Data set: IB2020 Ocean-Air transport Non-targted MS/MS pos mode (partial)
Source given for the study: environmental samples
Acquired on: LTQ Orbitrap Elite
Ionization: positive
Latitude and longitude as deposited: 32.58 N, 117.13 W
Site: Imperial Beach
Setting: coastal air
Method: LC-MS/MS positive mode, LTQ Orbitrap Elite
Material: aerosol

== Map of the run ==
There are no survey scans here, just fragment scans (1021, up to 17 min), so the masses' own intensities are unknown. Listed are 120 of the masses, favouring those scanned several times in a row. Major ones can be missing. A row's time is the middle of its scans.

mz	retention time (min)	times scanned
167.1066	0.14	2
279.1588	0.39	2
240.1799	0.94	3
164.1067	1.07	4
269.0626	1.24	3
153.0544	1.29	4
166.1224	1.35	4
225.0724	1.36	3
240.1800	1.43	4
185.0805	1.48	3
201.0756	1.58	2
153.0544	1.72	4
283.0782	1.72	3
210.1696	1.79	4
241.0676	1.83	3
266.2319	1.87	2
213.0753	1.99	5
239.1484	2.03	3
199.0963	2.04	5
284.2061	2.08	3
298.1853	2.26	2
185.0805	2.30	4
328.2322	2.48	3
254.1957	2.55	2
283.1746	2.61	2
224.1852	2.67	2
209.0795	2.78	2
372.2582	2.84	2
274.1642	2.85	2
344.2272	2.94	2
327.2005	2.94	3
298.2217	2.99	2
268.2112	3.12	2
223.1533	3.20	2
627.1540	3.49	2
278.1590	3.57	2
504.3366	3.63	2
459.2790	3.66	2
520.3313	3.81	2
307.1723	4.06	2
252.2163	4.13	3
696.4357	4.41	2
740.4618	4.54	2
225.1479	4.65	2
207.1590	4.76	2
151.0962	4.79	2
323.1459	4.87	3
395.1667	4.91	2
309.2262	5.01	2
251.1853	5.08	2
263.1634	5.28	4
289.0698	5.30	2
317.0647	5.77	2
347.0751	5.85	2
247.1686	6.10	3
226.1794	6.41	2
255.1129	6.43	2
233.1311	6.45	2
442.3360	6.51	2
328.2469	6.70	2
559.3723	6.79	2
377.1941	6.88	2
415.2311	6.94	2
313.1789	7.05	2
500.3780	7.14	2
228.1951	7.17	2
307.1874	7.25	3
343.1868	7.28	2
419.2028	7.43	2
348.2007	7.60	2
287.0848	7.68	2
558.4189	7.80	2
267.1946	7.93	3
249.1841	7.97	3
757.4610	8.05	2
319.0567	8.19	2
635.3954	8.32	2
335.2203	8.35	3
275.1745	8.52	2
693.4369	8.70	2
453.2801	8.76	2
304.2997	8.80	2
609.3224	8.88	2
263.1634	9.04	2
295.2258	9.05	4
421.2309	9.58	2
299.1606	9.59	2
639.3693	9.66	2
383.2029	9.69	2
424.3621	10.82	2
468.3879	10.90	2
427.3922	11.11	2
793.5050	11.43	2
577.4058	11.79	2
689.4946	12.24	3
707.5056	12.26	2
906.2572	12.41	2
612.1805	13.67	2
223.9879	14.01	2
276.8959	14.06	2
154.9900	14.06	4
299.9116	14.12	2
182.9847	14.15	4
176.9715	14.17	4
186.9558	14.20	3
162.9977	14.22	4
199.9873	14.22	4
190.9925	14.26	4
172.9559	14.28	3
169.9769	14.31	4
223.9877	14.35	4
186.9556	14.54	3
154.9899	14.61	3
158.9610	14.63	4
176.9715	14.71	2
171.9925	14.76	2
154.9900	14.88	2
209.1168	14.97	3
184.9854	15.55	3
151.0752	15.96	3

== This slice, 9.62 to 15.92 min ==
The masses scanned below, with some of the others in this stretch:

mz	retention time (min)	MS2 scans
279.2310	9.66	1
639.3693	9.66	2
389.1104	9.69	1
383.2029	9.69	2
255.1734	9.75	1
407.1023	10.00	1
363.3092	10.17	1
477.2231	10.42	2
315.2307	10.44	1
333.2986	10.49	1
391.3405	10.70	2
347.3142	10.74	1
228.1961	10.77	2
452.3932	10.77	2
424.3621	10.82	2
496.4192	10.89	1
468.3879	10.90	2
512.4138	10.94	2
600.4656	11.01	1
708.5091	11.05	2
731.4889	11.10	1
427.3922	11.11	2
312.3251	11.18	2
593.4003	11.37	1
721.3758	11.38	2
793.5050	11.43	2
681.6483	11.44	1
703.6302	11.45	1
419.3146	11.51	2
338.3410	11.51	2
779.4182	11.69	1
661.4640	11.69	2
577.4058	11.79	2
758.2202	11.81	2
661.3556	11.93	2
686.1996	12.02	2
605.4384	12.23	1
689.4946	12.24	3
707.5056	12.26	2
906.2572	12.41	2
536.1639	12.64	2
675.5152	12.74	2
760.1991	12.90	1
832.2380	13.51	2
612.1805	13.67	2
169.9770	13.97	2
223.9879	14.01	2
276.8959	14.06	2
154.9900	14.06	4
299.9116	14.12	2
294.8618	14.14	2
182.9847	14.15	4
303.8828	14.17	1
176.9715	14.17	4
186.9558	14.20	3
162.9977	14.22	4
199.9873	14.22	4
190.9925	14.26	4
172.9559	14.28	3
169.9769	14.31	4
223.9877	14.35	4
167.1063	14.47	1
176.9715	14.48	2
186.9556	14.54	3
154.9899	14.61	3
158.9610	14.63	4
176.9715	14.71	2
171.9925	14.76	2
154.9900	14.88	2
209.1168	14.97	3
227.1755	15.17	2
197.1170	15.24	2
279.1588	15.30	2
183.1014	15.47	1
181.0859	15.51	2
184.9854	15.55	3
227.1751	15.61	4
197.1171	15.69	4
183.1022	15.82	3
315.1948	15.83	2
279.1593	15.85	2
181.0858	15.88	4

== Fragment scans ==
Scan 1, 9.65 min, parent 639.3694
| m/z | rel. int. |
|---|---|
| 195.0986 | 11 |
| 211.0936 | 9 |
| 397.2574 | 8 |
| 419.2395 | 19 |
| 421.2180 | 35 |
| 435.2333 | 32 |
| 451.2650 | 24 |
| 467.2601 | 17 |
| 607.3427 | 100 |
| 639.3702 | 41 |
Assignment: C32H56NaO11+; most likely C32H56O11 as [M+Na]+. No structure assigned. Confidence 0.95.
Peak formulas, by exact mass:
- 639.3702: precursor
- 607.3427: C31H52NaO10+
- 467.2601: C23H40NaO8+
- 451.2650: C23H40NaO7+
- 435.2333: C22H36NaO7+
- 421.2180: C21H34NaO7+
- 419.2395: C22H36NaO6+
- 397.2574: C22H37O6+
- 211.0936: C9H16NaO4+
- 195.0986: C9H16NaO3+

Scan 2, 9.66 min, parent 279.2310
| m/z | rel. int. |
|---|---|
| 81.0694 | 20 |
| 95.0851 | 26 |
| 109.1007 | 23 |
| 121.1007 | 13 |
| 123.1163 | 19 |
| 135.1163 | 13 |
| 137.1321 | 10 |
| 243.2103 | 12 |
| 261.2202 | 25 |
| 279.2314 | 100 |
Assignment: Composition C18H31O2+; not identified further. Confidence 1.00.
Peak formulas, by exact mass:
- 279.2314: precursor
- 261.2202: C18H29O+
- 243.2103: C18H27+
- 137.1321: C10H17+
- 135.1163: C10H15+
- 123.1163: C9H15+
- 121.1007: C9H13+
- 109.1007: C8H13+
- 95.0851: C7H11+
- 81.0694: C6H9+

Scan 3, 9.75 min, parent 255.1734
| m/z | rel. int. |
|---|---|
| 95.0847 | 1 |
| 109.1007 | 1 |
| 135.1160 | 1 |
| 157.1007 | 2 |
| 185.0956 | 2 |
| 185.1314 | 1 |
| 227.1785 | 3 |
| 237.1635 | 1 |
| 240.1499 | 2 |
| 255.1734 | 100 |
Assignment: Composition C18H23O+; not identified further. Confidence 0.99.
Peak formulas, by exact mass:
- 255.1734: precursor
- 240.1499: C17H20O+•
- 237.1635: C18H21+
- 227.1785: C17H23+
- 185.1314: C14H17+
- 185.0956: C13H13O+
- 157.1007: C12H13+
- 135.1160: C10H15+
- 109.1007: C8H13+
- 95.0847: C7H11+

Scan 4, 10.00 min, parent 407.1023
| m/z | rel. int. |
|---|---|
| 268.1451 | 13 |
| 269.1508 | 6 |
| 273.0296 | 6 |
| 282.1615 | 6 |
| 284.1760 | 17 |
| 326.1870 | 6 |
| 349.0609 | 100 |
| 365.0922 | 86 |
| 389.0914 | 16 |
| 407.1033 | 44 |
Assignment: Neutral losses: H2O to 389.0914, C2H2O to 365.0922. Candidate ion formulas, none certain: C19H21Cl2N4O2+, score 0.62. If right, neutral C19H20Cl2N4O2, [M+H]+. Assuming C19H21Cl2N4O2+: fragments: 389.0914 C19H19Cl2N4O+, 365.0922 C17H19Cl2N4O+, 349.0609 C16H15Cl2N4O+, 273.0296 C10H11Cl2N4O+. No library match.

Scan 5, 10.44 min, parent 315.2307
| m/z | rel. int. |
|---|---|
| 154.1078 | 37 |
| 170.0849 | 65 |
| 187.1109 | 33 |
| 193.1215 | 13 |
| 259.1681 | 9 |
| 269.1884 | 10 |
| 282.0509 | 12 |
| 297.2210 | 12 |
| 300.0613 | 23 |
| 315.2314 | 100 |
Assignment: Tentative composition C21H31O2+.

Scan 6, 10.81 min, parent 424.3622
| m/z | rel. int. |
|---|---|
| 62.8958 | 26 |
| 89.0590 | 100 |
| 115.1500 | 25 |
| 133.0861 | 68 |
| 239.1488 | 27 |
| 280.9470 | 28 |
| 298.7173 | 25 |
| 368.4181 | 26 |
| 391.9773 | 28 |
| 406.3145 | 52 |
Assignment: [M+NH4]+ of C22H46O6; probably Laureth-5, CCCCCCCCCCCCOCCOCCOCCOCCOCCO or a near isomer.

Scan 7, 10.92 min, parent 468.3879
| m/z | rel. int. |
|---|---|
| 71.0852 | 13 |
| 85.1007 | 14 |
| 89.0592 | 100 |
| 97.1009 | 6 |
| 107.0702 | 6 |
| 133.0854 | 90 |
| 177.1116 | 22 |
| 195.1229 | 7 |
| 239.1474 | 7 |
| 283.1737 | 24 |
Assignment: C24H54NO7+; most likely C24H50O7 as [M+NH4]+. No structure assigned. Confidence 0.82.
Peak formulas, by exact mass:
- 283.1737: C12H27O7+
- 239.1474: C10H23O6+
- 195.1229: C8H19O5+
- 107.0702: C4H11O3+
- 97.1009: C7H13+
- 85.1007: C6H13+
- 71.0852: C5H11+
Ranked candidates for C24H50O7 [M+NH4]+:
- Hexaethylene glycol monododecyl ether, CCCCCCCCCCCCOCCOCCOCCOCCOCCOCCO, p=0.38
- CCCCCCCCCCC(C)OCCOCCOCCOCCOCCOCCO (in silico), p=0.05
- something else, p=0.57

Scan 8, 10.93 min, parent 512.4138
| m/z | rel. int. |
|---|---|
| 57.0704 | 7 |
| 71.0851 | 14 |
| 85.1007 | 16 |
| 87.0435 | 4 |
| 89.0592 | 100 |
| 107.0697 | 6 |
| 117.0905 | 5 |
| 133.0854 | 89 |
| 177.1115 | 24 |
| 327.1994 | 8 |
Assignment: Tentatively Dodecylheptaglycol, CCCCCCCCCCCCOCCOCCOCCOCCOCCOCCOCCO or a related isomer (C26H54O8, [M+NH4]+). Confidence 0.69.
Peak formulas, by exact mass:
- 327.1994: C14H31O8+
- 177.1115: C8H17O4+
- 133.0854: C6H13O3+
- 117.0905: C6H13O2+
- 107.0697: C4H11O3+
- 89.0592: C4H9O2+
- 87.0435: C4H7O2+
- 85.1007: C6H13+
- 71.0851: C5H11+
- 57.0704: C4H9+

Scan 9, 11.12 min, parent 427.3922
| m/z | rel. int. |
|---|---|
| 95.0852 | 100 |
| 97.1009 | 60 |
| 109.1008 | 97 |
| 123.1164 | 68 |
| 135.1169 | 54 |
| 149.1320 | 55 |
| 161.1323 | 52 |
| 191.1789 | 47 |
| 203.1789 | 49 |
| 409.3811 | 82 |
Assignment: C30H51O+; most likely C30H50O as [M+H]+. No structure assigned. Confidence 0.86.
Peak formulas, by exact mass:
- 409.3811: C30H49+
- 203.1789: C15H23+
- 191.1789: C14H23+
- 161.1323: C12H17+
- 149.1320: C11H17+
- 135.1169: C10H15+
- 123.1164: C9H15+
- 109.1008: C8H13+
- 97.1009: C7H13+
- 95.0852: C7H11+
Ranked candidates for C30H50O [M+H]+:
- Citrostadienol, CC=C(CCC(C)C1CCC2C3=CCC4C(C)C(O)CCC4(C)C3CCC21C)C(C)C, p=0.41
- cycloartenol, CC(C)=CCCC(C)C1CCC2(C)C3CCC4C(C)(C)C(O)CCC45CC35CCC12C, p=0.15
- Butyrospermol, CC(C)=CCCC(C)C1CCC2(C)C3=CCC4C(C)(C)C(O)CCC4(C)C3CCC12C, p=0.06
- CC=C(CCC(C)C1CCC2C1(C)CCC1C3(C)CCC(O)CC3=CCC12C)C(C)C, p=0.04
- 24E-propylidenecholesterol, CCC=C(CCC(C)C1CCC2C3CC=C4CC(O)CCC4(C)C3CCC12C)C(C)C, p=0.04
- something else, p=0.30

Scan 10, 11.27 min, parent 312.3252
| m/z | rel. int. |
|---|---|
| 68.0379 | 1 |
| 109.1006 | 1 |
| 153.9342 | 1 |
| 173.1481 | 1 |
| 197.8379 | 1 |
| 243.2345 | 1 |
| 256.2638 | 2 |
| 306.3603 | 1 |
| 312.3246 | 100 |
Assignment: Tentative composition C20H42NO+.

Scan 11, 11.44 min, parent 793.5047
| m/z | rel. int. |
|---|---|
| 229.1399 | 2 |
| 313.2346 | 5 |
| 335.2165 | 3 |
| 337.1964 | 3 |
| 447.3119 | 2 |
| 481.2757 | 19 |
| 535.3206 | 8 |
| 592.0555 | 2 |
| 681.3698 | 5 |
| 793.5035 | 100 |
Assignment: C42H74NaO12+; most likely C42H74O12 as [M+Na]+. No structure assigned. Confidence 0.74.
Peak formulas, by exact mass:
- 793.5035: precursor
- 535.3206: C28H48NaO8+
- 481.2757: C24H42NaO8+
- 337.1964: C17H30NaO5+
- 313.2346: C16H34NaO4+
- 229.1399: C10H22NaO4+
Ranked candidates for C42H74O12 [M+Na]+:
- CCCCC(CC)COC(=O)CCCCC(=O)OCC(C)COC(=O)CCCCC(=O)OCC(C)COC(=O)CCCCC(=O)OCC(CC)CCCC (in silico), p=0.10
- something else, p=0.90

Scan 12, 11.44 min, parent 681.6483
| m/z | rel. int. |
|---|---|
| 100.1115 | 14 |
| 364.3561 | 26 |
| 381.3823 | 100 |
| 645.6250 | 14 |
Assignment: Tentatively CCCCCCC(O)CCCCCCCCCCC(=O)NCCCCCCNC(=O)CCCCCCCCCCC(O)CCCCCC or a related isomer (C42H84N2O4, [M+H]+). Confidence 0.57. Class: Fatty Acyls.
Peak formulas, by exact mass:
- 645.6250: C42H81N2O2+
- 381.3823: C24H49N2O+
- 364.3561: C24H46NO+
- 100.1115: C6H14N+

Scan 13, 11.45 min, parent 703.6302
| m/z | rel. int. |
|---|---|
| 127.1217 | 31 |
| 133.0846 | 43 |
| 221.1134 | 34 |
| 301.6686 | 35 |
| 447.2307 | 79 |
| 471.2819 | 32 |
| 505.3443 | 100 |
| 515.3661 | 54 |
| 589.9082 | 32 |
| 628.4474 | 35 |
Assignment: Appears at about the same time as scan 12, and the two masses fit one molecule, C42H84N2O4, as [M+H]+ there and [M+Na]+ here. So this ion is probably C42H84N2NaO4+.

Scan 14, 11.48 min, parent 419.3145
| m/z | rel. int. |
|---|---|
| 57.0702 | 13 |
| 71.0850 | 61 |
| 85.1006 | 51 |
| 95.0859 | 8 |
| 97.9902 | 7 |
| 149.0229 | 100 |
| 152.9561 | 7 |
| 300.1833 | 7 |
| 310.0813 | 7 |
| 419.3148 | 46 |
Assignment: Candidate ion formulas, none certain: C26H43O4+, score 0.87. If right, neutral C26H42O4, [M+H]+. Assuming C26H43O4+: peaks explained: 149.0229 C8H5O3+, 95.0859 C7H11+, 85.1006 C6H13+, 71.0850 C5H11+, 57.0702 C4H9+. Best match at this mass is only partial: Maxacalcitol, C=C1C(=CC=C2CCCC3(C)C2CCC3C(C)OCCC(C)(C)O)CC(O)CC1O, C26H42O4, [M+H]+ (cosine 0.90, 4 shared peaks).

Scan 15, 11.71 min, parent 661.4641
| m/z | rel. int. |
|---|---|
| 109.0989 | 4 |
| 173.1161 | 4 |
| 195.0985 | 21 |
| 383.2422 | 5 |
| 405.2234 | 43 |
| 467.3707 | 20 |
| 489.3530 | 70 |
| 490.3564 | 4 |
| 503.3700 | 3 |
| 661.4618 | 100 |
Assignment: Tentative composition C37H66NaO8+.
Peak formulas, by exact mass:
- 661.4618: precursor
- 489.3530: C28H50NaO5+
- 467.3707: C28H51O5+
- 405.2234: C21H34NaO6+
- 383.2422: C21H35O6+
- 195.0985: C9H16NaO3+
- 173.1161: C9H17O3+

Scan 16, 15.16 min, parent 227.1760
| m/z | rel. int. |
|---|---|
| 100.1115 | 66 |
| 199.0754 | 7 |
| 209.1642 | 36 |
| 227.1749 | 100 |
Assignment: Neutral losses: H2O to 209.1642. Small ions: 100.1115 C6H14N+. Formula: undetermined. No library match.

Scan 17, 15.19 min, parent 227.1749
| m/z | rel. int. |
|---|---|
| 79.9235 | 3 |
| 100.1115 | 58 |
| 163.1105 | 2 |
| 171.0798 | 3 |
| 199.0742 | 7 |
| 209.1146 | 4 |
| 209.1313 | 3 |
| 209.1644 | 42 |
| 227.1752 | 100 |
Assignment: C12H23N2O2+; most likely C12H22N2O2 as [M+H]+. No structure assigned. Confidence 0.81.
Peak formulas, by exact mass:
- 227.1752: precursor
- 209.1644: C12H21N2O+
- 163.1105: C11H15O+
- 100.1115: C6H14N+
Ranked candidates for C12H22N2O2 [M+H]+:
- 1,8-diazacyclotetradecane-2,7-dione, O=C1CCCCC(=O)NCCCCCCN1, p=0.42
- something else, p=0.58

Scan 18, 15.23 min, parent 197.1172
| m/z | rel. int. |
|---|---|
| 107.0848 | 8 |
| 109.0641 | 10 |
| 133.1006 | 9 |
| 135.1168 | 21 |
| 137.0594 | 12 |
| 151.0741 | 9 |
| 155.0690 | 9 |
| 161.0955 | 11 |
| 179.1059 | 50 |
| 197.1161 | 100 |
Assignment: Tentatively Loliolide, CC1(C)CC(O)CC2(C)OC(=O)C=C12 (C11H16O3, [M+H]+). Confidence 0.56. Class: Benzofurans.
Peak formulas, by exact mass:
- 197.1161: precursor
- 179.1059: C11H15O2+
- 161.0955: C11H13O+
- 155.0690: C8H11O3+
- 151.0741: C9H11O2+
- 137.0594: C8H9O2+
- 135.1168: C10H15+
- 133.1006: C10H13+
- 109.0641: C7H9O+
- 107.0848: C8H11+
Ranked candidates for C11H16O3 [M+H]+:
- Loliolide, CC1(C)CC(O)CC2(C)OC(=O)C=C12, p=0.56
- something else, p=0.44

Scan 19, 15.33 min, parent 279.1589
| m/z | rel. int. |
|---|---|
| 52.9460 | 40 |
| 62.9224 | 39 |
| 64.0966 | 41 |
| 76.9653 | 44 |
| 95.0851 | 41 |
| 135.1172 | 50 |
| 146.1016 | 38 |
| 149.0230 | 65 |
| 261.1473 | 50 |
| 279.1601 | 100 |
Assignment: Composition C16H23O4+; not identified further. A better scan would help confirm this. Confidence 0.95.
Peak formulas, by exact mass:
- 279.1601: precursor
- 261.1473: C16H21O3+
- 149.0230: C8H5O3+
- 135.1172: C10H15+
- 95.0851: C7H11+

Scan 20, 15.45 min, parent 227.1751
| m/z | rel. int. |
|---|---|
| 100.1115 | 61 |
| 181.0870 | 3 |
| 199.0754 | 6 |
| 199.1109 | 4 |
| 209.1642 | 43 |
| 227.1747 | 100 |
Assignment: C12H23N2O2+; most likely C12H22N2O2 as [M+H]+. No structure assigned. Confidence 0.81.
Peak formulas, by exact mass:
- 227.1747: precursor
- 209.1642: C12H21N2O+
- 100.1115: C6H14N+
Ranked candidates for C12H22N2O2 [M+H]+:
- 1,8-diazacyclotetradecane-2,7-dione, O=C1CCCCC(=O)NCCCCCCN1, p=0.42
- something else, p=0.58

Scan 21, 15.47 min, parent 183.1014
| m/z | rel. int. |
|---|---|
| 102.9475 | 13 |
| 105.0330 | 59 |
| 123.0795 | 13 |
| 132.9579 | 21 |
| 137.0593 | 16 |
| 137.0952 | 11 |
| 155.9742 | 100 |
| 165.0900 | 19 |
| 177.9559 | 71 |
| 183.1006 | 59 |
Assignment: Composition C10H15O3+; not identified further. A better scan would help confirm this.

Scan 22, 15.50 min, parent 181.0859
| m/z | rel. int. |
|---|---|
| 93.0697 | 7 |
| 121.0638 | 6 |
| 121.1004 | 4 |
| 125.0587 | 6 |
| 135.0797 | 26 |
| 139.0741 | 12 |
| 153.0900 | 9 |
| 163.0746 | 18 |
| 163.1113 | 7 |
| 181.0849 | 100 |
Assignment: C10H13O3+; most likely C10H12O3 as [M+H]+. No structure assigned. Confidence 0.82.
Peak formulas, by exact mass:
- 181.0849: precursor
- 163.0746: C10H11O2+
- 153.0900: C9H13O2+
- 139.0741: C8H11O2+
- 135.0797: C9H11O+
- 125.0587: C7H9O2+
- 121.0638: C8H9O+
- 93.0697: C7H9+

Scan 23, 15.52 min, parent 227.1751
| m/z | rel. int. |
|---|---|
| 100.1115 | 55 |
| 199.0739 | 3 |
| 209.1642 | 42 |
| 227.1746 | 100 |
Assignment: C12H23N2O2+; most likely C12H22N2O2 as [M+H]+. No structure assigned. Confidence 0.82.
Peak formulas, by exact mass:
- 227.1746: precursor
- 209.1642: C12H21N2O+
- 100.1115: C6H14N+
Ranked candidates for C12H22N2O2 [M+H]+:
- 1,8-diazacyclotetradecane-2,7-dione, O=C1CCCCC(=O)NCCCCCCN1, p=0.42
- something else, p=0.58

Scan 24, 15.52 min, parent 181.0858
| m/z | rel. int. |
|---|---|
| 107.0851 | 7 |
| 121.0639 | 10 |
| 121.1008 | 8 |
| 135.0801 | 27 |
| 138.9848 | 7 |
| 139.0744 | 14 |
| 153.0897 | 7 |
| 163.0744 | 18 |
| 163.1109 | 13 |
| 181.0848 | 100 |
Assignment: C10H13O3+; most likely C10H12O3 as [M+H]+. No structure assigned. Confidence 0.82.
Peak formulas, by exact mass:
- 181.0848: precursor
- 163.0744: C10H11O2+
- 153.0897: C9H13O2+
- 139.0744: C8H11O2+
- 135.0801: C9H11O+
- 121.0639: C8H9O+
- 107.0851: C8H11+

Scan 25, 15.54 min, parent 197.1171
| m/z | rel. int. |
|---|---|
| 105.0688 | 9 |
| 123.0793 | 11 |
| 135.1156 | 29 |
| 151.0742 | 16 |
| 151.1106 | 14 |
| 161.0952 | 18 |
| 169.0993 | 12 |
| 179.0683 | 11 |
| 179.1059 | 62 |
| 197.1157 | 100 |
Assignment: [M+H]+ of C11H16O3; probably Loliolide, CC1(C)CC(O)CC2(C)OC(=O)C=C12 or a near isomer. Confidence 0.79.
Peak formulas, by exact mass:
- 197.1157: precursor
- 179.1059: C11H15O2+
- 161.0952: C11H13O+
- 151.1106: C10H15O+
- 151.0742: C9H11O2+
- 135.1156: C10H15+
- 123.0793: C8H11O+
- 105.0688: C8H9+
Ranked candidates for C11H16O3 [M+H]+:
- Loliolide, CC1(C)CC(O)CC2(C)OC(=O)C=C12, p=0.42
- something else, p=0.58

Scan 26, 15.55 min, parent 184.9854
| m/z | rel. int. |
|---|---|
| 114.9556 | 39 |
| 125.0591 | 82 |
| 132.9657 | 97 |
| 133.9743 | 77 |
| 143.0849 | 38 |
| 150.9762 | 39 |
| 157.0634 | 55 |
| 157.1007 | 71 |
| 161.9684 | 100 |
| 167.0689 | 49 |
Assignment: Reads as inorganic or metal-containing ion. A better scan would help confirm this. Confidence 0.78.

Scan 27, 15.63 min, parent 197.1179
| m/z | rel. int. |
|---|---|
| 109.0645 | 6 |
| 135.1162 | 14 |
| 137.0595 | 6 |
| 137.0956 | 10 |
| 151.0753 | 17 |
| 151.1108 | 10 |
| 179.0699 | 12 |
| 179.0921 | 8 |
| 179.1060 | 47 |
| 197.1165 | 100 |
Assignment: Neutral losses: C2H6O to 151.0753. Small ions: 151.1108 C10H15O+, 137.0956 C9H13O+, 137.0595 C8H9O2+, 135.1162 C10H15+, 109.0645 C7H9O+. Formula: undetermined. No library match.

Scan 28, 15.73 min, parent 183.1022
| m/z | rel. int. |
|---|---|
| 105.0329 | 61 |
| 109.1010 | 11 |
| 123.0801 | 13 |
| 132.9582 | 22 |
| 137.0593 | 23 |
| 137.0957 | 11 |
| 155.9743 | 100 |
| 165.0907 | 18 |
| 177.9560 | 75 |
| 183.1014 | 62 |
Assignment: Neutral losses: H2O to 165.0907, C2H6O to 137.0593, C2H4O2 to 123.0801, C2H2O3 to 109.1010. Small ions: 165.0907 C10H13O2+, 137.0957 C9H13O+, 137.0593 C8H9O2+, 123.0801 C8H11O+, 109.1010 C8H13+. Formula: undetermined. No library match.

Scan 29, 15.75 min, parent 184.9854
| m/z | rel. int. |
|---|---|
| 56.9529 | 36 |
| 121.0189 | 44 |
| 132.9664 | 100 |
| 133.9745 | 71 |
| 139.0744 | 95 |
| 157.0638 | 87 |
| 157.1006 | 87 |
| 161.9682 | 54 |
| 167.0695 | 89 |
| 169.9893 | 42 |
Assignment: Reads as inorganic or metal-containing ion. A better scan would help confirm this. Confidence 0.78.

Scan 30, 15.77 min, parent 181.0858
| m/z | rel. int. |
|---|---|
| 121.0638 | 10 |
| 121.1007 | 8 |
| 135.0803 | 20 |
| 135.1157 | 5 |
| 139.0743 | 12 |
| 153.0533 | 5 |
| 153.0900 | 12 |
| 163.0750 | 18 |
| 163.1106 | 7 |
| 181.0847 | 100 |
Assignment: C10H13O3+; most likely C10H12O3 as [M+H]+. No structure assigned. Confidence 0.84.
Peak formulas, by exact mass:
- 181.0847: precursor
- 163.0750: C10H11O2+
- 153.0900: C9H13O2+
- 153.0533: C8H9O3+
- 139.0743: C8H11O2+
- 135.0803: C9H11O+
- 121.0638: C8H9O+

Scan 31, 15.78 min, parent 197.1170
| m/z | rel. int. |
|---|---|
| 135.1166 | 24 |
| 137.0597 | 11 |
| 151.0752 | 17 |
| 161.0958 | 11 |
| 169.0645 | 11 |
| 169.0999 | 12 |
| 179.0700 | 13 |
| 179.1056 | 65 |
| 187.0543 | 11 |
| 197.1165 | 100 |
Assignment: [M+H]+ of C11H16O3; probably Loliolide, CC1(C)CC(O)CC2(C)OC(=O)C=C12 or a near isomer. Confidence 0.79.
Peak formulas, by exact mass:
- 197.1165: precursor
- 179.1056: C11H15O2+
- 161.0958: C11H13O+
- 151.0752: C9H11O2+
- 137.0597: C8H9O2+
- 135.1166: C10H15+
Ranked candidates for C11H16O3 [M+H]+:
- Loliolide, CC1(C)CC(O)CC2(C)OC(=O)C=C12, p=0.43
- something else, p=0.57

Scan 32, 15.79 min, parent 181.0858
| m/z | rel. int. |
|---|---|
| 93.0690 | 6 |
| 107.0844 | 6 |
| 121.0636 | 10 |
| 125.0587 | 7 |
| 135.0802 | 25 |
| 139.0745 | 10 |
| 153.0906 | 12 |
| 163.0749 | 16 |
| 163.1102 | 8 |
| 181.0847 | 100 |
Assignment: C10H13O3+; most likely C10H12O3 as [M+H]+. No structure assigned. Confidence 0.83.
Peak formulas, by exact mass:
- 181.0847: precursor
- 163.0749: C10H11O2+
- 153.0906: C9H13O2+
- 139.0745: C8H11O2+
- 135.0802: C9H11O+
- 125.0587: C7H9O2+
- 121.0636: C8H9O+
- 107.0844: C8H11+
- 93.0690: C7H9+

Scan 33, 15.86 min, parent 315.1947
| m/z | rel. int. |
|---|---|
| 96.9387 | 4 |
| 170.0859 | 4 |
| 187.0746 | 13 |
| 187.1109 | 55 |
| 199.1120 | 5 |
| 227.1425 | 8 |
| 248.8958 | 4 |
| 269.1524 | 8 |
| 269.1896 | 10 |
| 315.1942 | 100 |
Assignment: Tentatively CC(C)c1ccc2c(c1)C(=O)CC1C(C)(C(=O)O)CCCC21C (C20H26O3, [M+H]+). Confidence 0.57.
Peak formulas, by exact mass:
- 315.1942: precursor
- 269.1896: C19H25O+
- 269.1524: C18H21O2+
- 227.1425: C16H19O+
- 187.1109: C13H15O+
- 187.0746: C12H11O2+
Ranked candidates for C20H26O3 [M+H]+:
- CC(C)c1ccc2c(c1)C(=O)CC1C(C)(C(=O)O)CCCC21C, p=0.57
- CC(C)c1ccc2c(c1)C(=O)CC1C(C)(OC=O)CCCC21C, p=0.09
- CC(C)c1cc2c(cc1O)C1(C)CCCC3(C)C(=O)OC(C2)C31, p=0.05
- CC(C)c1ccc2c(c1)C(=O)CC1(C)C(C(=O)O)CCCC21C, p=0.04
- something else, p=0.25

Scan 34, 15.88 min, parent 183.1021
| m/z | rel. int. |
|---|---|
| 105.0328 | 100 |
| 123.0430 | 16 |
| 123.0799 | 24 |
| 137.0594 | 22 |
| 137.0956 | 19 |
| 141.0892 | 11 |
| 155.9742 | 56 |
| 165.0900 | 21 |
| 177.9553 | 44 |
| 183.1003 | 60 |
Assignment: Neutral losses: CH2O2 to 137.0956, C2H6O to 137.0594. Small ions: 137.0956 C9H13O+, 137.0594 C8H9O2+, 123.0799 C8H11O+. Formula: undetermined. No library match.

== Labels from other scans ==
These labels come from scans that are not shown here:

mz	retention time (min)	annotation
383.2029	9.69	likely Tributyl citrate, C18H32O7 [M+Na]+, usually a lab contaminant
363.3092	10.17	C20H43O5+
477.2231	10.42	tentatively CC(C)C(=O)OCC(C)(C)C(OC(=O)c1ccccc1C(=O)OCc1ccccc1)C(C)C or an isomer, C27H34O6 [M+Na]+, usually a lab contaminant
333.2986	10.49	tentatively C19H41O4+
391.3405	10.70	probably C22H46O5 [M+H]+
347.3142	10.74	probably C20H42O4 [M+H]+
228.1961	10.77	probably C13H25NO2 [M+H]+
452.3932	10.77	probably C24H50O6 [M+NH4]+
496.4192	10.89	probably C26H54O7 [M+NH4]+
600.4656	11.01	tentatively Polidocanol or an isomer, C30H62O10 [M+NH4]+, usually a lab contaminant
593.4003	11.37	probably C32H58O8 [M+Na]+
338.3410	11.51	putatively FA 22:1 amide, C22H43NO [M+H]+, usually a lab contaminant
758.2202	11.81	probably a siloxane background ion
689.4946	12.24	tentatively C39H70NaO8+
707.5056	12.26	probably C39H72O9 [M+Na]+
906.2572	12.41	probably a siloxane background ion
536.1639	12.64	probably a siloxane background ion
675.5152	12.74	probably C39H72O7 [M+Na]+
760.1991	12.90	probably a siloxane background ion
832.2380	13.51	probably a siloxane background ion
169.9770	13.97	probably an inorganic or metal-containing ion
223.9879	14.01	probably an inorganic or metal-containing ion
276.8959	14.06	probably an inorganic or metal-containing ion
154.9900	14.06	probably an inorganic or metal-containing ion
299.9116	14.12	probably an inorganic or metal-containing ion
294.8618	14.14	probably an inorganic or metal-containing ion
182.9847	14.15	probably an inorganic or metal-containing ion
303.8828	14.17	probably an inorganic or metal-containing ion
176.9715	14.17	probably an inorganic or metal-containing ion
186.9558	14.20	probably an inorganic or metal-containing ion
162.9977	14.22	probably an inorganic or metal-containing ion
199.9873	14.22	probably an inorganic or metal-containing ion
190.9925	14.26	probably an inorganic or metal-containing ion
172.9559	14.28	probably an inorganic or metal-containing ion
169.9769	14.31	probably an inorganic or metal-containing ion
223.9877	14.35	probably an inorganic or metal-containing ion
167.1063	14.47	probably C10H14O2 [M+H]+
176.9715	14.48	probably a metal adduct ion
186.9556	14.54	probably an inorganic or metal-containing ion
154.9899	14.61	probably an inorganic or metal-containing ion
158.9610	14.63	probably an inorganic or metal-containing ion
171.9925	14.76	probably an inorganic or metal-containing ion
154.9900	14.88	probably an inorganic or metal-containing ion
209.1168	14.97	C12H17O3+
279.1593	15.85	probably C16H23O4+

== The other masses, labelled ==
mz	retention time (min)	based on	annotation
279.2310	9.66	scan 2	C18H31O2+
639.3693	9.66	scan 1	probably C32H56O11 [M+Na]+
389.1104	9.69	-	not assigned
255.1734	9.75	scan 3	C18H23O+
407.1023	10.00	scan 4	not assigned
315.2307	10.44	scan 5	tentatively C21H31O2+
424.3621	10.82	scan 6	likely Laureth-5 or an isomer, C22H46O6 [M+NH4]+, usually a lab contaminant
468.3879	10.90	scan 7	probably C24H50O7 [M+NH4]+
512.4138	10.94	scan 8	tentatively Dodecylheptaglycol or an isomer, C26H54O8 [M+NH4]+, usually a lab contaminant
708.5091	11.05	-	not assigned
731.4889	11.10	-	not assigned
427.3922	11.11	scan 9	probably C30H50O [M+H]+
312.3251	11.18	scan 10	tentatively C20H42NO+
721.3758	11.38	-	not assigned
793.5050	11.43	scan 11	probably C42H74O12 [M+Na]+
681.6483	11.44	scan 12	tentatively CCCCCCC(O)CCCCCCCCCCC(=O)NCCCCCCNC(=O)CCCCCCCCCCC(O)CCCCCC or an isomer, C42H84N2O4 [M+H]+, usually a lab contaminant
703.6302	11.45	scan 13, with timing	probably [M+Na]+ of the molecule that gives 681.6483 (C42H84N2O4), usually a lab contaminant
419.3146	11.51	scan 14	not assigned
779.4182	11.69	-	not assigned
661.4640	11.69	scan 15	tentatively C37H66NaO8+
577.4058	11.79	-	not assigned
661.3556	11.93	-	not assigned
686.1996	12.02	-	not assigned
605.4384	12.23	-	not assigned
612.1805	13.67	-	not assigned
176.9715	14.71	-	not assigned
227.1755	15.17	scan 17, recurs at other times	probably C12H22N2O2 [M+H]+ (perhaps background, or a peak's tail)
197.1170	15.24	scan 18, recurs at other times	tentatively Loliolide, C11H16O3 [M+H]+ (perhaps background, or a peak's tail)
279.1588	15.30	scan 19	probably C16H23O4+
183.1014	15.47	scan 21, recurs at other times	probably C10H15O3+ (perhaps background, or a peak's tail)
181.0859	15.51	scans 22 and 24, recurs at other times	probably C10H12O3 [M+H]+ (perhaps background, or a peak's tail)
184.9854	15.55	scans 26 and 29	probably an inorganic or metal-containing ion
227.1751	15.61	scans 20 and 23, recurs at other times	probably C12H22N2O2 [M+H]+ (perhaps background, or a peak's tail)
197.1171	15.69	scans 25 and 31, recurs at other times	likely Loliolide or an isomer, C11H16O3 [M+H]+ (perhaps background, or a peak's tail)
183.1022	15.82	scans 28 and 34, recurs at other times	not assigned (perhaps background, or a peak's tail)
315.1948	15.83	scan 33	tentatively CC(C)c1ccc2c(c1)C(=O)CC1C(C)(C(=O)O)CCCC21C, C20H26O3 [M+H]+
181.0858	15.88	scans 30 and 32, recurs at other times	probably C10H12O3 [M+H]+ (perhaps background, or a peak's tail)

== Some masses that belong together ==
- At 11.44 min, 2 masses probably come from one molecule, tentatively CCCCCCC(O)CCCCCCCCCCC(=O)NCCCCCCNC(=O)CCCCCCCCCCC(O)CCCCCC or an isomer (C42H84N2O4), usually a lab contaminant: 681.6483 [M+H]+ and 703.6302 [M+Na]+.